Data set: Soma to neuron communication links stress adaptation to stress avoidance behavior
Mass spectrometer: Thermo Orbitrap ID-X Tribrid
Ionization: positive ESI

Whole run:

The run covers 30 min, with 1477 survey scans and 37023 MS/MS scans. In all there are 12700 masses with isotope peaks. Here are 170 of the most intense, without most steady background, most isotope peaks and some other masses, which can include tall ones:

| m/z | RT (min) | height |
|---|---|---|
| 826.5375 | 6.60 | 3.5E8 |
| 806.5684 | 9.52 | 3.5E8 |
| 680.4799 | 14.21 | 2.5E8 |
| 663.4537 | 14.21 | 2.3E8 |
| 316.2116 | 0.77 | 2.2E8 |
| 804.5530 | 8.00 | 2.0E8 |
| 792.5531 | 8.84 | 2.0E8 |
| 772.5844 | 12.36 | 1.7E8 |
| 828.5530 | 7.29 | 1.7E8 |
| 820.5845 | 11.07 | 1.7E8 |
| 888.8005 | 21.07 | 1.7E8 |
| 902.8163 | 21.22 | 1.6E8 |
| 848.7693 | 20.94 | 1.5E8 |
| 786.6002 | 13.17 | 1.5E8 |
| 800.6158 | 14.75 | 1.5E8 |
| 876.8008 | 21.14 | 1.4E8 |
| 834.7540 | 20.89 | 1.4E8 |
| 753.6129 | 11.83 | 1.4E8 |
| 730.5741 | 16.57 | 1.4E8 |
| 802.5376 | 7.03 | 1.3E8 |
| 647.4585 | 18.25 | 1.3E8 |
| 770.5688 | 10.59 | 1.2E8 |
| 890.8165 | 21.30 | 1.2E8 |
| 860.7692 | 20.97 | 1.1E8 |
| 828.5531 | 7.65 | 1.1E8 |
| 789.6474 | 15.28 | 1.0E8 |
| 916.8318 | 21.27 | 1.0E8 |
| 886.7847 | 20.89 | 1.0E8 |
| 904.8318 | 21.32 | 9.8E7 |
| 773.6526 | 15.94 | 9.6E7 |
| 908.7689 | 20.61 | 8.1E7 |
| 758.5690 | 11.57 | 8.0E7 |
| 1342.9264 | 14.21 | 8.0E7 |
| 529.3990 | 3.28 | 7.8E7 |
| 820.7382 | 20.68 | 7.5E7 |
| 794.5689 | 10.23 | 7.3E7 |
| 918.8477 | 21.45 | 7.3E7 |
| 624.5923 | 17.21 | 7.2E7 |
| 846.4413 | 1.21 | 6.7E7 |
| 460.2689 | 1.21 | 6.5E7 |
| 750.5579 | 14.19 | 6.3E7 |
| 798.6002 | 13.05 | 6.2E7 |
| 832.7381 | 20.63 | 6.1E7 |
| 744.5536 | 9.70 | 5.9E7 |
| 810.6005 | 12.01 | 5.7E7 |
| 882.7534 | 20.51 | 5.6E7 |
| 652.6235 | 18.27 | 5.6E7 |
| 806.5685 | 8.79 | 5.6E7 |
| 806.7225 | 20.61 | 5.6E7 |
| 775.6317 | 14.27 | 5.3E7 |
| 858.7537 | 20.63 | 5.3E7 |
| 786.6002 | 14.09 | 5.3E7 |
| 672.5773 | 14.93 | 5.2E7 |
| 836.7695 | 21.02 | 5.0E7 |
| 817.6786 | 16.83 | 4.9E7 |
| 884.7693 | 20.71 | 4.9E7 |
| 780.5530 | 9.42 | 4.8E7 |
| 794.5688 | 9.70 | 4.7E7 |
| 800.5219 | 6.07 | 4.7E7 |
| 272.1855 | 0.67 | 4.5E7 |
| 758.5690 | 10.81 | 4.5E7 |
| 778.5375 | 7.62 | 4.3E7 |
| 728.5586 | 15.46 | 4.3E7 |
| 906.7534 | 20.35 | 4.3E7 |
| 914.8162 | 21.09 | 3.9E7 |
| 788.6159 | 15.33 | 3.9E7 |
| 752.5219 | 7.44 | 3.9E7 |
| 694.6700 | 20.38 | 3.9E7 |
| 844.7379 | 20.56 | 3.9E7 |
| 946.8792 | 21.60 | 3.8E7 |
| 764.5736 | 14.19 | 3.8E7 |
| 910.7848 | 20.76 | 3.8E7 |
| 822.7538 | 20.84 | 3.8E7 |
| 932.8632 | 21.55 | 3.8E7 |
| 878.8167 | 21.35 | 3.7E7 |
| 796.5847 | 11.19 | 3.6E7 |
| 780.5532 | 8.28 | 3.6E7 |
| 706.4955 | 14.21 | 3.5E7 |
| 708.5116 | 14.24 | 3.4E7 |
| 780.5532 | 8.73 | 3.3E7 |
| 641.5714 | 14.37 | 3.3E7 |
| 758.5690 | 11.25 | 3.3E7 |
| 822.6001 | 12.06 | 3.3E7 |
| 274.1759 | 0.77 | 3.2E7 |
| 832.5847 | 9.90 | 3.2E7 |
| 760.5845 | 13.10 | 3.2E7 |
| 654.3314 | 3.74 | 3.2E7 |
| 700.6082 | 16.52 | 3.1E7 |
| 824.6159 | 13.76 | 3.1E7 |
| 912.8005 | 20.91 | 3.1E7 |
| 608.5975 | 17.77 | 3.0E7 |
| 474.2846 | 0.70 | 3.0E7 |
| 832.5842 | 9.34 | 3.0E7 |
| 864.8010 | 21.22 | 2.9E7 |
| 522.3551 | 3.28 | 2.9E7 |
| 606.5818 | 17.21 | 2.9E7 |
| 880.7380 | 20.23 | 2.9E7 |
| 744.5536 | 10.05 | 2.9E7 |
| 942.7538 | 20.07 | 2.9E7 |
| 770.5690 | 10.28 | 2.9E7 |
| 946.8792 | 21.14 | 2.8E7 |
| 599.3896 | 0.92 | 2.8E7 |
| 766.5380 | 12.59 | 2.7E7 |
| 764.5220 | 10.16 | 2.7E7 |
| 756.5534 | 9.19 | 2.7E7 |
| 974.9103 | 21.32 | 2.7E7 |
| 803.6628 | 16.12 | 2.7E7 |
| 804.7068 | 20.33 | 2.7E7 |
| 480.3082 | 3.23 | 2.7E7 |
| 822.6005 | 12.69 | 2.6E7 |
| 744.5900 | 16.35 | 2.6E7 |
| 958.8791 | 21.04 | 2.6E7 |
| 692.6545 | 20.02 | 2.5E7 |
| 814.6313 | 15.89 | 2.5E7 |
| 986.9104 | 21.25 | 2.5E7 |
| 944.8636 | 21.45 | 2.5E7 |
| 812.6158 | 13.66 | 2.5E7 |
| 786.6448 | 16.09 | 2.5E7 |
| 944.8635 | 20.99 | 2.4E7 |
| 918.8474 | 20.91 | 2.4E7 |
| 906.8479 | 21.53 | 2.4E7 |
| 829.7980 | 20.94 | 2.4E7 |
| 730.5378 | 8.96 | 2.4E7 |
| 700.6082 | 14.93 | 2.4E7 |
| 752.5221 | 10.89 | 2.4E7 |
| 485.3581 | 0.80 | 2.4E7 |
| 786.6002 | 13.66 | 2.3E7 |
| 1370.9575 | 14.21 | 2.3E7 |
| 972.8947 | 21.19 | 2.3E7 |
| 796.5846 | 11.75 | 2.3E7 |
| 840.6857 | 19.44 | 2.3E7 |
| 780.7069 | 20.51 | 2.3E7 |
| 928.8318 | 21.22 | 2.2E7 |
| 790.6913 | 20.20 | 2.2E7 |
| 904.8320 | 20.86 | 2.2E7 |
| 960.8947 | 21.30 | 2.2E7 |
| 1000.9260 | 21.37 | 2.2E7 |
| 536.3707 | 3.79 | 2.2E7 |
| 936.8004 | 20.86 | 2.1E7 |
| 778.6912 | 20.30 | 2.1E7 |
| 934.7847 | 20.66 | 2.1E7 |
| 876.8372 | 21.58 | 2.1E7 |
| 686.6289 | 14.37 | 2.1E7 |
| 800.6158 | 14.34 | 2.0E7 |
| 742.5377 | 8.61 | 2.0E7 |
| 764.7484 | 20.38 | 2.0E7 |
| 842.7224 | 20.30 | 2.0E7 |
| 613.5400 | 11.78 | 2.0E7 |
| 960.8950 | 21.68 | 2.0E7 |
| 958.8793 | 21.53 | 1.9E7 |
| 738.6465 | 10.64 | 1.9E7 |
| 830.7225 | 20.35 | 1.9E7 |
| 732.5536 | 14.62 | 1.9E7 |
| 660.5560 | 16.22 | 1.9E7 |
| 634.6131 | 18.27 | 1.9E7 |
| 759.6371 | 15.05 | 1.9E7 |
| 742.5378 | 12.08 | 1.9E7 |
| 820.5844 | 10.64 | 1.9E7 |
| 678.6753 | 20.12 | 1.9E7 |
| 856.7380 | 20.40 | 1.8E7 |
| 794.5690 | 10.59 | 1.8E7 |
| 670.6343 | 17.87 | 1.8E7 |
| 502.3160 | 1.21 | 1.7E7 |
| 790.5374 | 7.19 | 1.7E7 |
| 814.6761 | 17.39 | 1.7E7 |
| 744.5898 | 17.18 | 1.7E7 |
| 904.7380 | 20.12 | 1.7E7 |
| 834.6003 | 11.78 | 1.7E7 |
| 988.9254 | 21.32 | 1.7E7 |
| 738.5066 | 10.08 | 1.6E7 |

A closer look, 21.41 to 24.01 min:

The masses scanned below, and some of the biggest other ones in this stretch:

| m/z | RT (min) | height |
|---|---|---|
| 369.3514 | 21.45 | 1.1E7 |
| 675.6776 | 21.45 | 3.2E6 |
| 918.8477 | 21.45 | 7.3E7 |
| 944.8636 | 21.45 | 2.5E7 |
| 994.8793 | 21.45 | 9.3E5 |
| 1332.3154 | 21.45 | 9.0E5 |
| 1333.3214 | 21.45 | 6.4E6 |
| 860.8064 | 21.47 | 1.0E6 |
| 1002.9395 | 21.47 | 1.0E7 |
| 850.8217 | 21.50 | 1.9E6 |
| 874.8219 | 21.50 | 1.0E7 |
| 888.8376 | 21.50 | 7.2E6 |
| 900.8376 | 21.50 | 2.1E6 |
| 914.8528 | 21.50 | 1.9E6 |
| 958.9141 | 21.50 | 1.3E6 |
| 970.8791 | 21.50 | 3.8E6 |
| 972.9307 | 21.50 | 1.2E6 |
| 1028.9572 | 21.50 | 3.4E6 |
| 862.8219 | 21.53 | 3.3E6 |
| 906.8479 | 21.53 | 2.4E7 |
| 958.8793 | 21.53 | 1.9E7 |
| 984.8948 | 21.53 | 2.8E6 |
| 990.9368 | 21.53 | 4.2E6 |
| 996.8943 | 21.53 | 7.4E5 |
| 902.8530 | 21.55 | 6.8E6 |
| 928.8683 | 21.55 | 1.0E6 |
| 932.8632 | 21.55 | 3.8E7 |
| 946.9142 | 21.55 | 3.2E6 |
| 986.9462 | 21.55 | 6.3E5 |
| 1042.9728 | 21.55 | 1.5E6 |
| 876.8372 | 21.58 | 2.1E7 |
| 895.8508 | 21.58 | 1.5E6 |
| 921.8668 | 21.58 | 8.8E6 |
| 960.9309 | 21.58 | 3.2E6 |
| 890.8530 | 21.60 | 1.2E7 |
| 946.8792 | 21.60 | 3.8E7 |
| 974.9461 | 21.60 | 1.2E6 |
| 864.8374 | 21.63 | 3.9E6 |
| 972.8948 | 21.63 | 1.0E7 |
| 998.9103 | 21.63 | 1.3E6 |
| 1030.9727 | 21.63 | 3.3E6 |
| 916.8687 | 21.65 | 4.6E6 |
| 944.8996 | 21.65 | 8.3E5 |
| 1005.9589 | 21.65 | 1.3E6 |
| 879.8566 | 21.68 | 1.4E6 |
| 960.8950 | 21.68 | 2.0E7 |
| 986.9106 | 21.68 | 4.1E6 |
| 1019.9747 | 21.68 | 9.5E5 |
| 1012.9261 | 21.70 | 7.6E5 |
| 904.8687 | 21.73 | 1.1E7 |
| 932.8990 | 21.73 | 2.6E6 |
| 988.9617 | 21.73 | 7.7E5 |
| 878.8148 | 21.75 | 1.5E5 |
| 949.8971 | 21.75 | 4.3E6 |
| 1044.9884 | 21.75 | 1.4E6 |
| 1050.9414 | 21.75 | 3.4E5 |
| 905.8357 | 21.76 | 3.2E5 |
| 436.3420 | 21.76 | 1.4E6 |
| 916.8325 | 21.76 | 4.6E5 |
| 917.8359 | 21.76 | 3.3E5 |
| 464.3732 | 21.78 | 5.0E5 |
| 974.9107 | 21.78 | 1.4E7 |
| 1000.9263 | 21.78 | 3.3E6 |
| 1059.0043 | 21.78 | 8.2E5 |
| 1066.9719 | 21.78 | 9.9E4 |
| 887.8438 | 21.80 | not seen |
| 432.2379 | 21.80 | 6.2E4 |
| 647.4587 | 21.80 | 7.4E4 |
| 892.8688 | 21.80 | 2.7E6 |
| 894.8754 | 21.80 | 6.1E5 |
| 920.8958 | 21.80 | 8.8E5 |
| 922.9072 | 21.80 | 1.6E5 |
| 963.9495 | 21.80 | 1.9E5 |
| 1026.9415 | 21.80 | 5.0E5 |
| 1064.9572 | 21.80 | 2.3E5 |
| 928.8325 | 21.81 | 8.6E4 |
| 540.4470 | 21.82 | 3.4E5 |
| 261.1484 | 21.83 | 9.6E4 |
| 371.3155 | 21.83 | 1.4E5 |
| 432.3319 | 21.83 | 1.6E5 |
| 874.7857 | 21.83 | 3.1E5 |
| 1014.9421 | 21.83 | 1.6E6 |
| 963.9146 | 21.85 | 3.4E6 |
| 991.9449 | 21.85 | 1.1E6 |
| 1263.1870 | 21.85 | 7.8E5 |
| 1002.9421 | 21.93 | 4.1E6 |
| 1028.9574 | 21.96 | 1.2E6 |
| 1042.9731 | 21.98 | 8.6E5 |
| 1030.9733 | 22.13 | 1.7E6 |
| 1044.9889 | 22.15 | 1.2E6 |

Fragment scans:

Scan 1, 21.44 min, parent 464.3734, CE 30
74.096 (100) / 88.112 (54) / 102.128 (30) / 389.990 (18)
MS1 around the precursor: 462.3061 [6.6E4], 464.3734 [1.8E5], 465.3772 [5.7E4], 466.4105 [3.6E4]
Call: Ion formula C28H50NO4+; adduct and structure open. Estimated probability 0.98.
Peak assignments: m/z 74.096 C4H12N+; m/z 88.112 C5H14N+; m/z 102.128 C6H16N+

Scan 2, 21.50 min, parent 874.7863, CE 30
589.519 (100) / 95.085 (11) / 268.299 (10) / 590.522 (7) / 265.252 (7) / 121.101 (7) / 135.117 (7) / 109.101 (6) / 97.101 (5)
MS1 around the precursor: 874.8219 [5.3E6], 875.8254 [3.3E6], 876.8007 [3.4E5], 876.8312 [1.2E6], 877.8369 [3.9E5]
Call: Best ion formula, uncertain: C55H104NO6+.
Peak assignments: m/z 95.085 C7H11+; m/z 97.101 C7H13+; m/z 109.101 C8H13+; m/z 121.101 C9H13+; m/z 135.117 C10H15+; m/z 265.252 C18H33O+; m/z 268.299 C18H38N+; m/z 589.519 C38H69O4+

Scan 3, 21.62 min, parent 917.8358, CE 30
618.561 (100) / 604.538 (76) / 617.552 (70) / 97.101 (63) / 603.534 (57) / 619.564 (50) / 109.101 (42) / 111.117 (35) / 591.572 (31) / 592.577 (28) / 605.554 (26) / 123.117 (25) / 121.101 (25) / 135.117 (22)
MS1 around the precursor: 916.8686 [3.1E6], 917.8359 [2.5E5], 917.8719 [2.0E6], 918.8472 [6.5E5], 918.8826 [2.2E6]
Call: Ion formula C58H110NO6+; adduct and structure open. What was isolated is the M+1 isotope of that ion. Estimated probability 0.97. The spectrum may be mixed.

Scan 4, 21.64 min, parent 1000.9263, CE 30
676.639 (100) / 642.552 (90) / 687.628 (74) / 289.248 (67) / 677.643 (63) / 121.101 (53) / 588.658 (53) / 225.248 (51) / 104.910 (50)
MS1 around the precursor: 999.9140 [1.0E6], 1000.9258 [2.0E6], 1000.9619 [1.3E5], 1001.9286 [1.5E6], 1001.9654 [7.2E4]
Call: Best ion formula, uncertain: C64H122NO6+.

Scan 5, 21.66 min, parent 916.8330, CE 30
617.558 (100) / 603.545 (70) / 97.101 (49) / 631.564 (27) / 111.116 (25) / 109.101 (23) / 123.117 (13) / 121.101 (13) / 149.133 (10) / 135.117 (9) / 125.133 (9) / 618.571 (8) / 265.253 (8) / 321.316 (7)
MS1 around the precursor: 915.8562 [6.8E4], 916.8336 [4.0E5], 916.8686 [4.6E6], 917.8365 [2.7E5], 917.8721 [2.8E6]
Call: Ion formula C58H110NO6+; adduct and structure open. This scan alone may not settle the call. Estimated probability 0.98. The spectrum may be mixed.
Peak assignments: m/z 97.101 C7H13+; m/z 109.101 C8H13+; m/z 111.116 C8H15+; m/z 121.101 C9H13+; m/z 123.117 C9H15+; m/z 125.133 C9H17+; m/z 135.117 C10H15+; m/z 149.133 C11H17+; m/z 265.253 C18H33O+; m/z 631.564 C41H75O4+

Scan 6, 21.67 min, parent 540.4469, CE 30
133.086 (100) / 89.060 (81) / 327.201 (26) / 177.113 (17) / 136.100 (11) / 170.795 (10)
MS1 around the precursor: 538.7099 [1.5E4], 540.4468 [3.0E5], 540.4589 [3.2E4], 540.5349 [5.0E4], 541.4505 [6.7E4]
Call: [M+NH4]+ of C28H58O8; a weak lead is CCCCCCCCCCCCCCOCCOCCOCCOCCOCCOCCOCCO or something close to it. Estimated probability 0.60.
Peak assignments: m/z 327.201 C14H31O8+

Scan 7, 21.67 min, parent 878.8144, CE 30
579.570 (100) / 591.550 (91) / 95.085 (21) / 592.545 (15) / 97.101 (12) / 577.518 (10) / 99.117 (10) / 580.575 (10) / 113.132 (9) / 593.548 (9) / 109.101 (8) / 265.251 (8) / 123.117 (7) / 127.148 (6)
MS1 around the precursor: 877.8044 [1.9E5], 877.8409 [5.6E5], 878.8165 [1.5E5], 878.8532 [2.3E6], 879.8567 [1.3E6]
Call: Best ion formula, uncertain: C55H108NO6+. The spectrum may be mixed.
Peak assignments: m/z 95.085 C7H11+; m/z 97.101 C7H13+; m/z 99.117 C7H15+; m/z 109.101 C8H13+; m/z 113.132 C8H17+; m/z 123.117 C9H15+; m/z 127.148 C9H19+; m/z 265.251 C18H33O+; m/z 577.518 C37H69O4+; m/z 579.570 C38H75O3+; m/z 593.548 C38H73O4+

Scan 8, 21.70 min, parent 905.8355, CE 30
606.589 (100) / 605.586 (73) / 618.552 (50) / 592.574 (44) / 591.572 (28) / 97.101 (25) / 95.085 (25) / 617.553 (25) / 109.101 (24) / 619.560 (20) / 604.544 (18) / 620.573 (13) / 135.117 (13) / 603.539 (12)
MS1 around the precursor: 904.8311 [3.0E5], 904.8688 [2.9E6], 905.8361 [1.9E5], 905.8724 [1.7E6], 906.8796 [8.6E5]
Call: Best ion formula, uncertain: C57H110NO6+. What was isolated is the M+1 isotope of that ion. The spectrum may be mixed.

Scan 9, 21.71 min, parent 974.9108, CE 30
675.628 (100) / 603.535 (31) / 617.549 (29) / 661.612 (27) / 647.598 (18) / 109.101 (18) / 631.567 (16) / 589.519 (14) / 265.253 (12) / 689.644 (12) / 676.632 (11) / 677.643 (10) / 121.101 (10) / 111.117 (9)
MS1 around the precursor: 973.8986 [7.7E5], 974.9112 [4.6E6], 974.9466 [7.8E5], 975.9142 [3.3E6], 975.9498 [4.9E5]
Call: Lipid: TG 59:2 (C62H116O6, [M+NH4]+). Only the total of carbons and double bonds is known.
Peak assignments: m/z 109.101 C8H13+; m/z 111.117 C8H15+; m/z 121.101 C9H13+; m/z 265.253 C18H33O+; m/z 589.519 C38H69O4+; m/z 603.535 C39H71O4+; m/z 617.549 C40H73O4+; m/z 631.567 C41H75O4+; m/z 661.612 C43H81O4+; m/z 675.628 C44H83O4+; m/z 677.643 C44H85O4+; m/z 689.644 C45H85O4+

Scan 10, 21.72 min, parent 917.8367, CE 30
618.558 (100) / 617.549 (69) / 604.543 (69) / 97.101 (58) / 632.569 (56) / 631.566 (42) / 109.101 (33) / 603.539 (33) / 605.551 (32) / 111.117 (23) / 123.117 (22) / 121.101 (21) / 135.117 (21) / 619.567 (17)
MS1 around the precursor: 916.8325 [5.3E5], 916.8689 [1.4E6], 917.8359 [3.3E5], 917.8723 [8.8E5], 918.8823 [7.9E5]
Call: Best ion formula, uncertain: C58H110NO6+. The spectrum may be mixed.

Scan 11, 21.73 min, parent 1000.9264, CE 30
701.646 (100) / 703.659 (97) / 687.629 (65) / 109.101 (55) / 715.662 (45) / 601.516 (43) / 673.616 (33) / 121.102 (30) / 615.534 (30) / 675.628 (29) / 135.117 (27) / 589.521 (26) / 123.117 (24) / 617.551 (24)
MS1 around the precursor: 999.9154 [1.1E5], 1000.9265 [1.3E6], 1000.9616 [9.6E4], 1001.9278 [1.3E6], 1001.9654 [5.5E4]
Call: Level 3: TG 61:3 | C64H118O6 | [M+NH4]+.
Peak assignments: m/z 109.101 C8H13+; m/z 121.102 C9H13+; m/z 123.117 C9H15+; m/z 135.117 C10H15+; m/z 601.516 C39H69O4+; m/z 615.534 C40H71O4+; m/z 617.551 C40H73O4+; m/z 675.628 C44H83O4+; m/z 687.629 C45H83O4+; m/z 703.659 C46H87O4+

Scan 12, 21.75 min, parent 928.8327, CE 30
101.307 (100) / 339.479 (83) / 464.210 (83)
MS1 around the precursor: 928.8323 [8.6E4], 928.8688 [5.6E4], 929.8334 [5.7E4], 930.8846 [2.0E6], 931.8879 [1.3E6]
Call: Best ion formula, uncertain: C59H110NO6+. This scan alone may not settle the call. Much of the strong signal is not assigned to this ion.

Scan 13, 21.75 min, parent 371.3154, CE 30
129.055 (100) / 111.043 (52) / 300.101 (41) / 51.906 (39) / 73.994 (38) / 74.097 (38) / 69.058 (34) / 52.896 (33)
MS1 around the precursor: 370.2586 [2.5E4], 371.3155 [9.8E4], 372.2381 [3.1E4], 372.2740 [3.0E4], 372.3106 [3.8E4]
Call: Best ion formula, uncertain: C22H43O4+. Much of the strong signal is not assigned to this ion.

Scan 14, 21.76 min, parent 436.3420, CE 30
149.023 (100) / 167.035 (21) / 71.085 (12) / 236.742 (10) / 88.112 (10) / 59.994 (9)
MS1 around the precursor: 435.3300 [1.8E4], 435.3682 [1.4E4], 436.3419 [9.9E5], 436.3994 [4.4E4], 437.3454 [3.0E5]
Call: C26H46NO4+; most likely C26H42O4 as [M+NH4]+. No structure assigned. Estimated probability 0.92.
Possible structures for C26H42O4 [M+NH4]+ (probability): Dinonyl phthalate, CCCCCCCCCOC(=O)c1ccccc1C(=O)OCCCCCCCCC, p=11%; Octyl decyl phthalate, CCCCCCCCCCOC(=O)c1ccccc1C(=O)OCCCCCCCC, p=5%; 1-O-heptyl 2-O-undecyl benzene-1,2-dicarboxylate, CCCCCCCCCCCOC(=O)c1ccccc1C(=O)OCCCCCCC, p=4%; bis(2-ethylheptyl) benzene-1,2-dicarboxylate, CCCCCC(CC)COC(=O)c1ccccc1C(=O)OCC(CC)CCCCC, p=3%; not listed, p=77%
Peak assignments: m/z 71.085 C5H11+; m/z 149.023 C8H5O3+

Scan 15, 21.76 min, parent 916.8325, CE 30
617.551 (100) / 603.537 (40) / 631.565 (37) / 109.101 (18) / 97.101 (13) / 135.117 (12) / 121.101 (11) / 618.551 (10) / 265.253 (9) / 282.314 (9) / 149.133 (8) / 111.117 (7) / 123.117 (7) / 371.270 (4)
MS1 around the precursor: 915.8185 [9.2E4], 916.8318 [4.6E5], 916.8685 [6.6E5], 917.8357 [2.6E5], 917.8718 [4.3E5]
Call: Best ion formula, uncertain: C58H110NO6+. The spectrum may be mixed.
Peak assignments: m/z 97.101 C7H13+; m/z 109.101 C8H13+; m/z 111.117 C8H15+; m/z 121.101 C9H13+; m/z 123.117 C9H15+; m/z 135.117 C10H15+; m/z 149.133 C11H17+; m/z 265.253 C18H33O+; m/z 617.551 C40H73O4+; m/z 631.565 C41H75O4+

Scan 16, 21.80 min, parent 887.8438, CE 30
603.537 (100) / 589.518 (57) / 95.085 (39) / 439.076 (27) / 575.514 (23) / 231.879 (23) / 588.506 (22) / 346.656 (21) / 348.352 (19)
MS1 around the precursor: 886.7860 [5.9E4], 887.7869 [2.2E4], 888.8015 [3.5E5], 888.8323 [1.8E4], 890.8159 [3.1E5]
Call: Best ion formula, uncertain: C58H111O5+. This scan alone may not settle the call.

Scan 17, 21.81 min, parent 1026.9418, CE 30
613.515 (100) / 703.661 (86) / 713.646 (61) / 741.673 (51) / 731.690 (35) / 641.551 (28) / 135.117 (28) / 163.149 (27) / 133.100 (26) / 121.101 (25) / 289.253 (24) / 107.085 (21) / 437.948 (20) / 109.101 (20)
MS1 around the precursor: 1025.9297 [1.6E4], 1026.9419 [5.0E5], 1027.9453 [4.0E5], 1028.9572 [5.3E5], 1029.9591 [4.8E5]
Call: Ion formula C66H124NO6+; adduct and structure open.

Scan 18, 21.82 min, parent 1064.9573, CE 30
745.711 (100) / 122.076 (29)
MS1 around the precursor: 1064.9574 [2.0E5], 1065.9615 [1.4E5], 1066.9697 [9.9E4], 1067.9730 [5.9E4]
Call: Ion formula C69H126NO6+; adduct and structure open. This scan alone may not settle the call.

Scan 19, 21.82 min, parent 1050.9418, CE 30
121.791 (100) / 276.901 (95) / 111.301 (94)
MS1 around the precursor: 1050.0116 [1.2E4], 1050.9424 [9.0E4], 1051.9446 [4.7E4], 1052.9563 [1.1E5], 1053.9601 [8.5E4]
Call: Ion formula C68H124NO6+; adduct and structure open. This scan alone may not settle the call. Much of the strong signal is not assigned to this ion.

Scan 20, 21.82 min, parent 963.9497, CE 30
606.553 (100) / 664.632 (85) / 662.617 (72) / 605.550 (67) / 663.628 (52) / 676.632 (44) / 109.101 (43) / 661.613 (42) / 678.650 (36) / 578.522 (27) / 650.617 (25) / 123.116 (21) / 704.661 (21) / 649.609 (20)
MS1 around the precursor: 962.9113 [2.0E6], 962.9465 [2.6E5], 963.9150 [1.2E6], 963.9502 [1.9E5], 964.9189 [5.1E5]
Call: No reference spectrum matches. No confident formula. Small ions: 123.116 C9H15+, 109.101 C8H13+. The spectrum may be mixed.

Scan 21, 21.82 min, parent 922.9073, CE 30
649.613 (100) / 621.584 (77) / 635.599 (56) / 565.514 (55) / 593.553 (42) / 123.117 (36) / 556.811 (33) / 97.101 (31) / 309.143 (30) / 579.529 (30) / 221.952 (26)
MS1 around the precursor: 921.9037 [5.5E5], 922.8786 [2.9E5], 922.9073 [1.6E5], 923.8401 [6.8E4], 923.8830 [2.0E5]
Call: Best ion formula, uncertain: C59H118NO5+. What was isolated is the M+2 isotope of that ion. The spectrum may be mixed.

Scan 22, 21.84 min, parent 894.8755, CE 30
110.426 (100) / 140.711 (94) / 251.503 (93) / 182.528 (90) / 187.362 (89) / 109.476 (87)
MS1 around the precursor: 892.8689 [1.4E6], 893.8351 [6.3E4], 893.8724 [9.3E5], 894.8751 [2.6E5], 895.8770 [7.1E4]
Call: Best ion formula, uncertain: C57H114NO5+. What was isolated is the M+2 isotope of that ion.

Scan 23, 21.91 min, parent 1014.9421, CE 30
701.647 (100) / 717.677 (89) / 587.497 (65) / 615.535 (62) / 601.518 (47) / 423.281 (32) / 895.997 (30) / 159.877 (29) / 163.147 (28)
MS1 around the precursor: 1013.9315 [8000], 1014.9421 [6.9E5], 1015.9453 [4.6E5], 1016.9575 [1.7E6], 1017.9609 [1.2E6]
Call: triacylglycerol; TG 62:3; C65H120O6; [M+NH4]+.
Peak assignments: m/z 163.147 C12H19+; m/z 601.518 C39H69O4+; m/z 615.535 C40H71O4+

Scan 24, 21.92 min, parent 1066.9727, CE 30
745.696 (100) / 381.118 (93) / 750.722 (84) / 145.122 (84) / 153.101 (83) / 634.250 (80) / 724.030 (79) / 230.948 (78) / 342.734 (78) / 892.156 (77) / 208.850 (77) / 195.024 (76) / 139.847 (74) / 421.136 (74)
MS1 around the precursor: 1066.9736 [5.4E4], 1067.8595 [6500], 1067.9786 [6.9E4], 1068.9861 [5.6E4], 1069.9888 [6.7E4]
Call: Best ion formula, uncertain: C69H128NO6+. Much of the strong signal is not assigned to this ion.

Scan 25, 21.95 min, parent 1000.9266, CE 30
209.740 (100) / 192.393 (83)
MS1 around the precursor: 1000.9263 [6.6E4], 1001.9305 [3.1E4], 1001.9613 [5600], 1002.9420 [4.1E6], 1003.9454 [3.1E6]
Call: Best ion formula, uncertain: C64H122NO6+. This scan alone may not settle the call. Much of the strong signal is not assigned to this ion.

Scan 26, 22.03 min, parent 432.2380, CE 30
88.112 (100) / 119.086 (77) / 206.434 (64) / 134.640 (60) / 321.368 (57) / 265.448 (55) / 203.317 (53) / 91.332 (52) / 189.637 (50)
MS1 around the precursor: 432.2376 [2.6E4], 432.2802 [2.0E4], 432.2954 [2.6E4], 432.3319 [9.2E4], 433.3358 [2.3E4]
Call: Best ion formula, uncertain: C24H34NO6+. This ion alone may not settle the call. Much of the strong signal is not assigned to this ion. The spectrum may be mixed.

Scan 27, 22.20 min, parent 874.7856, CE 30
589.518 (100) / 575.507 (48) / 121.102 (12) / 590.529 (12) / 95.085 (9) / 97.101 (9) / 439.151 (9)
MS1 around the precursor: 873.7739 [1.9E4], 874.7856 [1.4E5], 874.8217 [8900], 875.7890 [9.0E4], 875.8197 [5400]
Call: Best ion formula, uncertain: C55H104NO6+.
Peak assignments: m/z 95.085 C7H11+; m/z 97.101 C7H13+; m/z 121.102 C9H13+; m/z 589.518 C38H69O4+

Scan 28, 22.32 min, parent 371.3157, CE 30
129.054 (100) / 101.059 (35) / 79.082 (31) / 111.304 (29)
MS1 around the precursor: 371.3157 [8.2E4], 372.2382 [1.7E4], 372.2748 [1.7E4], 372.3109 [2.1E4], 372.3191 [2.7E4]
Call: Best ion formula, uncertain: C22H43O4+. Estimated probability 0.72.
Peak assignments: m/z 101.059 C5H9O2+; m/z 129.054 C6H9O3+

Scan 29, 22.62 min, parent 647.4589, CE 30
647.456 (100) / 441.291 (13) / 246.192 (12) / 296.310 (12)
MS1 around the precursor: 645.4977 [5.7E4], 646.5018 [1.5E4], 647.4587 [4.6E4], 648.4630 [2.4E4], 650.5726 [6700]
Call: [M+H]+ of C42H63O3P; best candidate, uncertain: Irgafos 168, CC(C)(C)c1ccc(OP(Oc2ccc(C(C)(C)C)cc2C(C)(C)C)Oc2ccc(C(C)(C)C)cc2C(C)(C)C)c(C(C)(C)C)c1.

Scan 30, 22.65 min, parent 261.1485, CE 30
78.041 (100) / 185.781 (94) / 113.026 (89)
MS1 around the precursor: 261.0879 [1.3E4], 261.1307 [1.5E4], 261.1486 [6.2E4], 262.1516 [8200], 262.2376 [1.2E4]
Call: Best ion formula, uncertain: C16H21O3+. This ion alone may not settle the call. Much of the strong signal is not assigned to this ion.

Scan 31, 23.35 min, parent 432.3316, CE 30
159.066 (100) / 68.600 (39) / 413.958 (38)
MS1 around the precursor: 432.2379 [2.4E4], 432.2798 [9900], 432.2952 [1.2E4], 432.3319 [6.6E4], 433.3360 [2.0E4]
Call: Best ion formula, uncertain: C23H46NO6+. This scan alone may not settle the call. Estimated probability 0.90.
Peak assignments: m/z 159.066 C7H11O4+

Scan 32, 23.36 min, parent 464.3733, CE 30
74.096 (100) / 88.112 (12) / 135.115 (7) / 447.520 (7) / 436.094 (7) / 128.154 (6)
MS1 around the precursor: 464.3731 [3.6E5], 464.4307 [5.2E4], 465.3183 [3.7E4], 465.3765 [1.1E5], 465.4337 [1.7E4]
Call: Best ion formula, uncertain: C28H50NO4+. Estimated probability 0.79.
Possible structures for C28H49NO4 [M+H]+ (probability): CCCCNC(=O)CCC(C)C1CCC2C3C(O)CC4CC(O)CCC4(C)C3CC(O)C12C, p=6%; CCN(CC)C(=O)CCC(C)C1CCC2C3C(O)CC4CC(O)CCC4(C)C3CC(O)C12C, p=5%; CC(C)CNC(=O)CCC(C)C1CCC2C3C(O)C(O)C4CC(O)CCC4(C)C3CCC12C (in silico), p=4%; not listed, p=85%
Peak assignments: m/z 74.096 C4H12N+; m/z 88.112 C5H14N+

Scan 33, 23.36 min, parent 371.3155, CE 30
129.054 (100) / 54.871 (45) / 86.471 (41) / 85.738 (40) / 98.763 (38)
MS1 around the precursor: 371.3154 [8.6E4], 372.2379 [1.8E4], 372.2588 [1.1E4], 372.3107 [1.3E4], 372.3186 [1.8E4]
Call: Ion formula C22H43O4+; adduct and structure open. This scan alone may not settle the call. Much of the strong signal is not assigned to this ion.

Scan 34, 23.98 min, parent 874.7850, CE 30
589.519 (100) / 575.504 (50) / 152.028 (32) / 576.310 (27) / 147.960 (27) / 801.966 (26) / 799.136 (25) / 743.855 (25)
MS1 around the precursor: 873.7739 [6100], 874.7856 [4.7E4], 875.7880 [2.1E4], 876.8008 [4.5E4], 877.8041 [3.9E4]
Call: Level 3: TG 52:3 | C55H100O6 | [M+NH4]+.
Peak assignments: m/z 589.519 C38H69O4+

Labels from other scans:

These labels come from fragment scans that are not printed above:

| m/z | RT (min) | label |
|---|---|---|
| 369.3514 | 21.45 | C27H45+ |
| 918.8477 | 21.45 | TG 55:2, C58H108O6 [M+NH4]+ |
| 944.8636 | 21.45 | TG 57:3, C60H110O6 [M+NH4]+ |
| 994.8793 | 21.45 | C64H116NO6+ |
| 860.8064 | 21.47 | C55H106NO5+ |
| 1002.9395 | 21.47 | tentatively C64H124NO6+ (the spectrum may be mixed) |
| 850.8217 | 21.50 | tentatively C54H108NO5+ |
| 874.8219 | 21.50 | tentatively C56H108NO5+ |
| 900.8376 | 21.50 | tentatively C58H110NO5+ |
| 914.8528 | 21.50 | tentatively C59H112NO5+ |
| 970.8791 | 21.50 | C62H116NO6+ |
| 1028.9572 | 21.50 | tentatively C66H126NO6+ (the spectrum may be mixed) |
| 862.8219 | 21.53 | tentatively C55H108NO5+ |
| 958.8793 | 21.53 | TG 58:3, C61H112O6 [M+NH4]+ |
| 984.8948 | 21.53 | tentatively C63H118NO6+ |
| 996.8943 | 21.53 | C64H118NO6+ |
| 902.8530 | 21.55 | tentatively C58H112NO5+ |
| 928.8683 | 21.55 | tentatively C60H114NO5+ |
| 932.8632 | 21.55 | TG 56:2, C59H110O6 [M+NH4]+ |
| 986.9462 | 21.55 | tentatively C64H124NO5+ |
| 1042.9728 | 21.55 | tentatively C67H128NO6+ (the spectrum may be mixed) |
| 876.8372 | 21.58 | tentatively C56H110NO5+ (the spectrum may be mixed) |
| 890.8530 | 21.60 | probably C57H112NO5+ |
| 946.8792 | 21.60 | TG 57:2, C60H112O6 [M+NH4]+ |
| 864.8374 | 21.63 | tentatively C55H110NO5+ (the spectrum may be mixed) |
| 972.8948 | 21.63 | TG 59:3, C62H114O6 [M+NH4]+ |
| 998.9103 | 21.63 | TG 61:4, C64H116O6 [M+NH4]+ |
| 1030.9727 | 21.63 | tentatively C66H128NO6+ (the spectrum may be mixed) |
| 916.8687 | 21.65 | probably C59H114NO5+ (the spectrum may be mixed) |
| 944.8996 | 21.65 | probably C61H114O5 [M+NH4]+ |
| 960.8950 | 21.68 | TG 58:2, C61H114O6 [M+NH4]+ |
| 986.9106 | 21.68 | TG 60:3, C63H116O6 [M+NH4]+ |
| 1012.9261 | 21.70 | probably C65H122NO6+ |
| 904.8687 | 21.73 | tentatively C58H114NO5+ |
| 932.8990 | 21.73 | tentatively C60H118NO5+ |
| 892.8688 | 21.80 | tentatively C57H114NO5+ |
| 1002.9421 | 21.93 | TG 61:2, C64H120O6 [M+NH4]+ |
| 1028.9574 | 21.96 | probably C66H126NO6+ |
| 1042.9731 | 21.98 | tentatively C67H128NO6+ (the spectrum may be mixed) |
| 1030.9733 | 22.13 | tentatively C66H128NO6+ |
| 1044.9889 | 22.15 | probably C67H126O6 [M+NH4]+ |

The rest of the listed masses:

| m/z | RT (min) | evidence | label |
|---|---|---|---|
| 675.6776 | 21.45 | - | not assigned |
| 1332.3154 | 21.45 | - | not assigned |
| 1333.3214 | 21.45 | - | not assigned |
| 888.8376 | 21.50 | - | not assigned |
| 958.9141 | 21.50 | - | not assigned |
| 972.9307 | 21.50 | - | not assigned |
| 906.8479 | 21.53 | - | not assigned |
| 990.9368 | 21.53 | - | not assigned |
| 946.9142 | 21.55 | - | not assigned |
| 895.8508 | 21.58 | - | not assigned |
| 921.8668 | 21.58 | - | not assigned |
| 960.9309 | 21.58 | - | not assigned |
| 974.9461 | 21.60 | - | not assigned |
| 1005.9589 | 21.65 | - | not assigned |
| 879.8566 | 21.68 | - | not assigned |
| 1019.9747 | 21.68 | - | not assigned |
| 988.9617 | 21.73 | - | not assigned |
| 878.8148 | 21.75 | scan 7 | tentatively C55H108NO6+ (the spectrum may be mixed) |
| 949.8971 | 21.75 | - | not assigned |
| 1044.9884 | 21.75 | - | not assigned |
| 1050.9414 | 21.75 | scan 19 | probably C68H124NO6+ (the spectrum may be mixed) |
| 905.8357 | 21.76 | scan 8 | perhaps an isotope peak of C57H110NO6+ |
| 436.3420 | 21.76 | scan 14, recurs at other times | probably C26H42O4 [M+NH4]+ (perhaps background, or a peak's tail) |
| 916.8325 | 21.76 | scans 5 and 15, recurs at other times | probably C58H110NO6+ (the spectrum may be mixed) (perhaps background, or a peak's tail) |
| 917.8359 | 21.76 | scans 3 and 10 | perhaps an isotope peak of C58H110NO6+ |
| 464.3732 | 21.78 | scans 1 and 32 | C28H50NO4+ |
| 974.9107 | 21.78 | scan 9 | TG 59:2, C62H116O6 [M+NH4]+ |
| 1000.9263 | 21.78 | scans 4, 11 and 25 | TG 61:3, C64H118O6 [M+NH4]+ |
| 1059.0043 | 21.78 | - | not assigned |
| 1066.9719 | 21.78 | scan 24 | tentatively C69H128NO6+ (the spectrum may be mixed) |
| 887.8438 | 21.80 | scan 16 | tentatively C58H111O5+ (not in the survey scan, so doubtful) |
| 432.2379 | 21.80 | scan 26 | tentatively C24H34NO6+ (the spectrum may be mixed) |
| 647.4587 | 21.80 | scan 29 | tentatively Irgafos 168, C42H63O3P [M+H]+, usually a lab contaminant |
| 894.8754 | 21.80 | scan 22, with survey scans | probably an isotope peak of 892.8688 |
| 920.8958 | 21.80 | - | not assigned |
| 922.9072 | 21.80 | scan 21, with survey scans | probably an isotope peak of 920.8958 |
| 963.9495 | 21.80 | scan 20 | not assigned |
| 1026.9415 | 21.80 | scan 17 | probably C66H124NO6+ |
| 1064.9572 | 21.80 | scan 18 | probably C69H126NO6+ |
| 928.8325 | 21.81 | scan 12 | tentatively C59H110NO6+ (the spectrum may be mixed) |
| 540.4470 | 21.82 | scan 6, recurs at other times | tentatively CCCCCCCCCCCCCCOCCOCCOCCOCCOCCOCCOCCO or an isomer, C28H58O8 [M+NH4]+, usually a lab contaminant (perhaps background, or a peak's tail) |
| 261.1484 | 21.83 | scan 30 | tentatively C16H21O3+ (the spectrum may be mixed) |
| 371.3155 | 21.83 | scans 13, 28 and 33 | tentatively C22H43O4+ (the spectrum may be mixed) |
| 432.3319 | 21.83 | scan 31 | tentatively C23H46NO6+ |
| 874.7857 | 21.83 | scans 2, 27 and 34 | TG 52:3, C55H100O6 [M+NH4]+ |
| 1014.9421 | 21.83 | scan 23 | TG 62:3, C65H120O6 [M+NH4]+ |
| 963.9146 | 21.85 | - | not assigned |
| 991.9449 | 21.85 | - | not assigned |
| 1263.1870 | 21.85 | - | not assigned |